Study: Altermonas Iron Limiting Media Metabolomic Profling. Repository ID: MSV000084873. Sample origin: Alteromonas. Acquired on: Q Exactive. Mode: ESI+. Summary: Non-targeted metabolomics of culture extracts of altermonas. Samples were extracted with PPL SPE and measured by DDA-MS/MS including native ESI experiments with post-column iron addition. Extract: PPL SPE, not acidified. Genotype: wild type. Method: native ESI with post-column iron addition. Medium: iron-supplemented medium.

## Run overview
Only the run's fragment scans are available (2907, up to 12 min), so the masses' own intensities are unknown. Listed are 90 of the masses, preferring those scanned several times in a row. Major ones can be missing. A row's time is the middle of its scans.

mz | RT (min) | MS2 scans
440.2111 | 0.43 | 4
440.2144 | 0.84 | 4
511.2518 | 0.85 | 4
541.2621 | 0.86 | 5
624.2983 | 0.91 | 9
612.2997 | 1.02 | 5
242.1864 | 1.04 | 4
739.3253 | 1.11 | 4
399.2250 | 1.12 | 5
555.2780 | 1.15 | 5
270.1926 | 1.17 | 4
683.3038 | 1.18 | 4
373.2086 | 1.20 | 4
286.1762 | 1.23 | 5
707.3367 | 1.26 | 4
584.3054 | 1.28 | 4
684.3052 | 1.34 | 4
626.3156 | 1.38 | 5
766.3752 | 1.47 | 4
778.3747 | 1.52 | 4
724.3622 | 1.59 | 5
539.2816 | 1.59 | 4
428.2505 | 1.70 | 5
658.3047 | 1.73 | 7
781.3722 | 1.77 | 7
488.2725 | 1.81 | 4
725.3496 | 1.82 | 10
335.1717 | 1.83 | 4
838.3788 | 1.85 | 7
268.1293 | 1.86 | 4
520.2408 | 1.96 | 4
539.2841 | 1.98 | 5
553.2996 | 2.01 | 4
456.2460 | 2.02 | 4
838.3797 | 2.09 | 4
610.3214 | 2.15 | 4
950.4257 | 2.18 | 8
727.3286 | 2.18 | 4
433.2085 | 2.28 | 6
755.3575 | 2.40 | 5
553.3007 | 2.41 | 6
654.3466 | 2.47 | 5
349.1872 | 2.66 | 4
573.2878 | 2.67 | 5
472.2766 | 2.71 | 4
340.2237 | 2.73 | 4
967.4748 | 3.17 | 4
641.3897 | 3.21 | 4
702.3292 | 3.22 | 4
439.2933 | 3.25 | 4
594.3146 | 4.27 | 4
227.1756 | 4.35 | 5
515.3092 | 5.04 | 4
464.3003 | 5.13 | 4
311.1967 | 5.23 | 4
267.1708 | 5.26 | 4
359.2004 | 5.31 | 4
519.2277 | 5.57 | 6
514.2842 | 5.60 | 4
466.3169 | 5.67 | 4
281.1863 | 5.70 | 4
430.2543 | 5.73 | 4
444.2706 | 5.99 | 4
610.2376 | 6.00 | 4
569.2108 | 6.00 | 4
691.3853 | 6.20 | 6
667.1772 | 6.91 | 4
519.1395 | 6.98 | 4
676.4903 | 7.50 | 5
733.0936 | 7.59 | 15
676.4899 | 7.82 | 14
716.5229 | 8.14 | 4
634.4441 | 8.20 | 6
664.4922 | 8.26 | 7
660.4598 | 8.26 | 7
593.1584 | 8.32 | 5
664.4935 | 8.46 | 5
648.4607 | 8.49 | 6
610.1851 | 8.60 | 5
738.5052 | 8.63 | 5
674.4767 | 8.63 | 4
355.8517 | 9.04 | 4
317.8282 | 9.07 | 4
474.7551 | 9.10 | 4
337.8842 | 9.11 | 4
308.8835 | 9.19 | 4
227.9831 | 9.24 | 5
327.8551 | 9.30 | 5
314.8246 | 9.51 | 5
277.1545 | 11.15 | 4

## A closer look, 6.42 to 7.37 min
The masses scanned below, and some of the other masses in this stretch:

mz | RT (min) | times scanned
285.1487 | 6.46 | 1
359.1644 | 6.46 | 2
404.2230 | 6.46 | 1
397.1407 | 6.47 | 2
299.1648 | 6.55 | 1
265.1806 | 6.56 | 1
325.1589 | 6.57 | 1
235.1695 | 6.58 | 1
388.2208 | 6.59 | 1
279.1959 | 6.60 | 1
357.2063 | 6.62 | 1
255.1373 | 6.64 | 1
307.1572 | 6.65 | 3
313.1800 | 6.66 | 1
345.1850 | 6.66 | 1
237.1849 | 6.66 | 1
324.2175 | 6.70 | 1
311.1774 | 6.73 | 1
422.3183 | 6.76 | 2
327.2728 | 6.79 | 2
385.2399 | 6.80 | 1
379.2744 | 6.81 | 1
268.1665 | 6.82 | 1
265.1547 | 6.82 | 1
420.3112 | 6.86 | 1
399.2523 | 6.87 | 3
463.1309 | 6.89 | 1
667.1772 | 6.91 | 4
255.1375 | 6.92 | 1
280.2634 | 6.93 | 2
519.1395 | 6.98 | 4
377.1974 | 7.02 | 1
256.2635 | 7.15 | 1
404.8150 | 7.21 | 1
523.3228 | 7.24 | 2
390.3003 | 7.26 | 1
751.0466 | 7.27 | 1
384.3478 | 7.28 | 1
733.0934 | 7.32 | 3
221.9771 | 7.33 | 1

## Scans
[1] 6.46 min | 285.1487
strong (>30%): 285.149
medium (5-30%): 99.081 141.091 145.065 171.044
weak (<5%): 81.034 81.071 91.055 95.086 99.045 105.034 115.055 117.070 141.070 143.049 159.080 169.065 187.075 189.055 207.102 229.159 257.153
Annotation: Ion formula C18H21O3+; adduct and structure open. Class: Pyrans.
Peaks: 285.149 = precursor | 229.159 = C16H21O+ (C2O2 lost) | 207.102 = C12H15O3+ (C6H6 lost) | 189.055 = C11H9O3+ (C7H12 lost) | 187.075 = C12H11O2+ (C6H10O lost) | 171.044 = C11H7O2+ | 145.065 = C10H9O+ | 141.091 = C8H13O2+ | 117.070 = C9H9+ | 115.055 = C9H7+ | 99.081 = C6H11O+ | 95.086 = C7H11+ | 91.055 = C7H7+ | 81.071 = C6H9+ | 81.034 = C5H5O+

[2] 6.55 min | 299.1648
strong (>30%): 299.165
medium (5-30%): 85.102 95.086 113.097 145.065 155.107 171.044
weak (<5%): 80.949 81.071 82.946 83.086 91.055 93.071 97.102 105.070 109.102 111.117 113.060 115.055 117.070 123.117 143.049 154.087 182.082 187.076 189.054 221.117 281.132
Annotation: Ion formula C19H23O3+; adduct and structure open.
Peaks: 299.165 = precursor | 221.117 = C13H17O3+ (C6H6 lost) | 189.054 = C11H9O3+ | 187.076 = C12H11O2+ | 171.044 = C11H7O2+ | 155.107 = C9H15O2+ | 145.065 = C10H9O+ | 143.049 = C10H7O+ | 123.117 = C9H15+ | 117.070 = C9H9+ | 115.055 = C9H7+ | 113.097 = C7H13O+ | 113.060 = C6H9O2+ | 111.117 = C8H15+ | 109.102 = C8H13+ | 105.070 = C8H9+ | 97.102 = C7H13+ | 95.086 = C7H11+ | 93.071 = C7H9+ | 91.055 = C7H7+ | 85.102 = C6H13+ | 83.086 = C6H11+ | 81.071 = C6H9+

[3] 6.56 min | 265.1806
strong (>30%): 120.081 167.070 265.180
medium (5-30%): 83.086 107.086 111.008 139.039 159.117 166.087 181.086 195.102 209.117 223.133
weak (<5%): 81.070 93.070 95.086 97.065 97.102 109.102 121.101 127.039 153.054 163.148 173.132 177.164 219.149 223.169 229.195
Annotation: Mass differences fit C3H6 to 223.133. Small ions: 159.117 C12H15+, 111.008 C5H3O3+, 107.086 C8H11+, 83.086 C6H11+. No confident formula. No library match.

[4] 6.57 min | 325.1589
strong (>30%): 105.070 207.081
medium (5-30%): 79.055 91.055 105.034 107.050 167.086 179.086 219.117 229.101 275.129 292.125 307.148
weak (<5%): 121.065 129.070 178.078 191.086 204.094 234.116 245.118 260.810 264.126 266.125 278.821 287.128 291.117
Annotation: Ion formula C24H21O+; adduct and structure open.
Peaks: 307.148 = C24H19+ (H2O lost) | 229.101 = C18H13+ (C6H8O lost) | 219.117 = C17H15+ | 207.081 = C15H11O+ | 179.086 = C14H11+ | 167.086 = C13H11+ | 107.050 = C7H7O+ | 105.070 = C8H9+ | 105.034 = C7H5O+ | 91.055 = C7H7+ | 79.055 = C6H7+

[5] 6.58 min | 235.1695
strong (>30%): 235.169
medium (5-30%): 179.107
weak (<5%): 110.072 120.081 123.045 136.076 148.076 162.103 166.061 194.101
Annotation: Ion C15H23O2+, likely [M+H]+ of C15H22O2; structure open.
Peaks: 235.169 = precursor | 179.107 = C11H15O2+ (C4H8 lost) | 123.045 = C7H7O2+
Candidates for C15H22O2 [M+H]+, with the chance of each: butyl 4-tert-butylbenzoate, CCCCOC(=O)c1ccc(C(C)(C)C)cc1, p=0.14 | butan-2-yl 4-tert-butylbenzoate, CCC(C)OC(=O)c1ccc(C(C)(C)C)cc1, p=0.10 | butyl 4-(2-methylpropyl)benzoate, CCCCOC(=O)c1ccc(CC(C)C)cc1, p=0.05 | something else, p=0.71

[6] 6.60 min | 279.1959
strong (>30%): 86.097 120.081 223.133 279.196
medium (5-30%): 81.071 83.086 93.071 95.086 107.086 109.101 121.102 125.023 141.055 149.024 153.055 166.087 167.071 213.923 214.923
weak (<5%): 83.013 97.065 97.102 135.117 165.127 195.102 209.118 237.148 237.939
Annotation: Mass differences fit C4H8 to 223.133. Small ions: 167.071 C9H11O3+, 153.055 C8H9O3+, 141.055 C7H9O3+, 121.102 C9H13+, 109.101 C8H13+, 107.086 C8H11+, 95.086 C7H11+, 93.071 C7H9+, 86.097 C5H12N+, 83.086 C6H11+, 81.071 C6H9+. No confident formula. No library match.

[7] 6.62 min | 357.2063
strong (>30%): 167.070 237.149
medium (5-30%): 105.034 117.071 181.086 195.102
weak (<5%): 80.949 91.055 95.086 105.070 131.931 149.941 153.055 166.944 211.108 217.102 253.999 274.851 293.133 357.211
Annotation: Ion C22H29O4+, likely [M+H]+ of C22H28O4; structure open.
Peaks: 237.149 = C14H21O3+ | 195.102 = C11H15O3+ | 181.086 = C10H13O3+ | 167.070 = C9H11O3+ | 117.071 = C9H9+ | 105.034 = C7H5O+

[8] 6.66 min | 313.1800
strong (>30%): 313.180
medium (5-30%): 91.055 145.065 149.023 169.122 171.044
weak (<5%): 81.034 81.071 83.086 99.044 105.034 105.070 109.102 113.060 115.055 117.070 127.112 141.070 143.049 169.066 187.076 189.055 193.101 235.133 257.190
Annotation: Ion formula C20H25O3+; adduct and structure open.
Peaks: 313.180 = precursor | 257.190 = C18H25O+ (C2O2 lost) | 235.133 = C14H19O3+ (C6H6 lost) | 189.055 = C11H9O3+ | 187.076 = C12H11O2+ | 171.044 = C11H7O2+ | 169.122 = C10H17O2+ | 149.023 = C8H5O3+ | 145.065 = C10H9O+ | 127.112 = C8H15O+ | 117.070 = C9H9+ | 115.055 = C9H7+ | 113.060 = C6H9O2+ | 109.102 = C8H13+ | 105.034 = C7H5O+ | 91.055 = C7H7+

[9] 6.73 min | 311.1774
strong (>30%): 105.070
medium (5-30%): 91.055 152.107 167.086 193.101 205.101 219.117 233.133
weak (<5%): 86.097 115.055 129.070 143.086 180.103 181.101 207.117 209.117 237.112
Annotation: Small ions: 152.107 C9H14NO+, 105.070 C8H9+, 91.055 C7H7+. Formula candidates: C17H28O3P+, score 0.09. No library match.

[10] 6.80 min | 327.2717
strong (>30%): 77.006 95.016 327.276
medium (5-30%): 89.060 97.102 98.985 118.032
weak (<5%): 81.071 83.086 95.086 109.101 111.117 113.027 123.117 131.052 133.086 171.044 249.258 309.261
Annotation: Small ions: 97.102 C7H13+, 89.060 C4H9O2+. No confident formula. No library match.

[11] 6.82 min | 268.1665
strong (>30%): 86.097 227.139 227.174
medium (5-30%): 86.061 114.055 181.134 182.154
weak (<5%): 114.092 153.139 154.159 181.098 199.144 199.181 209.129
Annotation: Ion formula C13H22N3O3+; adduct and structure open. This ion alone may not settle the call.
Peaks: 227.139 = C11H19N2O3+ (C2H3N lost) | 182.154 = C11H20NO+ (C2H2N2O2 lost) | 181.134 = C10H17N2O+ (C3H5NO2 lost) | 114.055 = C5H8NO2+ | 86.097 = C5H12N+ | 86.061 = C4H8NO+

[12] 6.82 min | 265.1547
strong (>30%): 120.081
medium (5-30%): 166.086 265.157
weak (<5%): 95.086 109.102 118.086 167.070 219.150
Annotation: Likely Phenylalanylvaline, CC(C)C(NC(=O)C(N)Cc1ccccc1)C(=O)O or a close isomer (C14H20N2O3, [M+H]+). Class: Carboxylic acids and derivatives.
Peaks: 265.157 = precursor | 219.150 = C13H19N2O+ (CH2O2 lost) | 166.086 = C9H12NO2+ (C5H9NO lost) | 120.081 = C8H10N+
Candidates for C14H20N2O3 [M+H]+, with the chance of each: Phenylalanylvaline, CC(C)C(NC(=O)C(N)Cc1ccccc1)C(=O)O, p=0.39 | something else, p=0.61

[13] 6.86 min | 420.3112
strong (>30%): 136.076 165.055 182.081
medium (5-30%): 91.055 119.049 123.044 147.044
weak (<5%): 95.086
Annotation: Neutral formula C25H41NO4 ([M+H]+); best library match Tyr-C16:0, SMILES CCCCCCCCCCCCCCCC(=O)NC(Cc1ccc(O)cc1)C(=O)O. Chain isomers are possible. Class: Organic acids and derivatives > Carboxylic acids and derivatives.
Peaks: 182.081 = C9H12NO3+ | 165.055 = C9H9O3+ | 147.044 = C9H7O2+ | 136.076 = C8H10NO+ | 123.044 = C7H7O2+ | 119.049 = C8H7O+ | 95.086 = C7H11+ | 91.055 = C7H7+

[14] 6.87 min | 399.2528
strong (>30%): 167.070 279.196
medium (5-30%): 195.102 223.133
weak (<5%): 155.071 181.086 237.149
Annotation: Ion formula C25H35O4+; adduct and structure open.
Peaks: 279.196 = C17H27O3+ | 223.133 = C13H19O3+ | 195.102 = C11H15O3+ | 167.070 = C9H11O3+

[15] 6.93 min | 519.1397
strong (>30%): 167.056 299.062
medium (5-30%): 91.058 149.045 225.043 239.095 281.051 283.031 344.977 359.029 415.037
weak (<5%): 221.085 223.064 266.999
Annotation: Likely siloxane background ion.

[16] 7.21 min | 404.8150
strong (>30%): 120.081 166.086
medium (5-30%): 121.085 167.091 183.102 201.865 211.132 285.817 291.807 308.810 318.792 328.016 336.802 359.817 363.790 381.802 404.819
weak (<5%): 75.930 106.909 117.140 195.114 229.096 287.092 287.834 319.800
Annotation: Likely inorganic or metal-containing ion. A better scan would help confirm this.

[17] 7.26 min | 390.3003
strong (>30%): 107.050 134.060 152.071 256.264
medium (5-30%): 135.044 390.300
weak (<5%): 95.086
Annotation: Ion formula C24H40NO3+; adduct and structure open.
Peaks: 390.300 = precursor | 256.264 = C16H34NO+ | 152.071 = C8H10NO2+ | 135.044 = C8H7O2+ | 134.060 = C8H8NO+ | 107.050 = C7H7O+
Candidates, with the chance of each: CCCCCCCCCCCCCCCC(=O)NCC(O)c1ccc(O)c(O)c1 as [M+H-H2O]+ (in silico), p=0.20 | N-(1-hydroxy-2-oxo-2-phenylethyl)hexadecanamide, CCCCCCCCCCCCCCCC(=O)NC(O)C(=O)c1ccccc1 as [M+H]+, p=0.03 | something else, p=0.77

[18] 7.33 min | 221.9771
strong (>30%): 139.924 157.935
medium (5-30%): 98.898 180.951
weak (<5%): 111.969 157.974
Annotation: Likely inorganic or metal-containing ion.

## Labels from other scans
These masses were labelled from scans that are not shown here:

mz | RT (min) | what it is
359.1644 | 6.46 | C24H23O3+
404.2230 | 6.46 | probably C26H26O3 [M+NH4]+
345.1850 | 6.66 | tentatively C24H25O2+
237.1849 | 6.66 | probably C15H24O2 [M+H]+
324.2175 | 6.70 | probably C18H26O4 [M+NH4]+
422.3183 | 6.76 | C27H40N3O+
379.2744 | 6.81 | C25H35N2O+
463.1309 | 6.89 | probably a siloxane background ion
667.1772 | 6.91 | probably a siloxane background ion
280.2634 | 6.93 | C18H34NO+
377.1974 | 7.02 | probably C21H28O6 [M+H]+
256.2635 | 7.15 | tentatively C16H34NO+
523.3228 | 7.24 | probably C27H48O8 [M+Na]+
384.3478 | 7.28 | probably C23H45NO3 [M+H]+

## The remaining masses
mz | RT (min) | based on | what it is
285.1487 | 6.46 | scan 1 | C18H21O3+
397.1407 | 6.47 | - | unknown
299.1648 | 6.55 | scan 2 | C19H23O3+
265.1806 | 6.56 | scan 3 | unknown
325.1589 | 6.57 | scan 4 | C24H21O+
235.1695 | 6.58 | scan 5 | probably C15H22O2 [M+H]+
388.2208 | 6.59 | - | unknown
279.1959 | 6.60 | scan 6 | unknown
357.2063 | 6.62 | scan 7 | probably C22H28O4 [M+H]+
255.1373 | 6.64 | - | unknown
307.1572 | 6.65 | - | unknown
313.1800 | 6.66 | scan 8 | C20H25O3+
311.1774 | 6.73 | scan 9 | unknown
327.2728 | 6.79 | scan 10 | unknown
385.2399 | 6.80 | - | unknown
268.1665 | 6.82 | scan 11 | probably C13H22N3O3+
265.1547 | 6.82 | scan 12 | likely Phenylalanylvaline or an isomer, C14H20N2O3 [M+H]+
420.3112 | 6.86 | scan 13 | putatively Tyr-C16:0 or an isomer, C25H41NO4 [M+H]+
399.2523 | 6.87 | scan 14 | C25H35O4+
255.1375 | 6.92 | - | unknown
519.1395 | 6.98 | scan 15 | probably a siloxane background ion
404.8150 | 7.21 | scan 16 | probably an inorganic or metal-containing ion
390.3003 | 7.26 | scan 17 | C24H40NO3+
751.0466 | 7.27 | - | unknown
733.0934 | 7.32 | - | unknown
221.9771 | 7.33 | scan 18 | probably an inorganic or metal-containing ion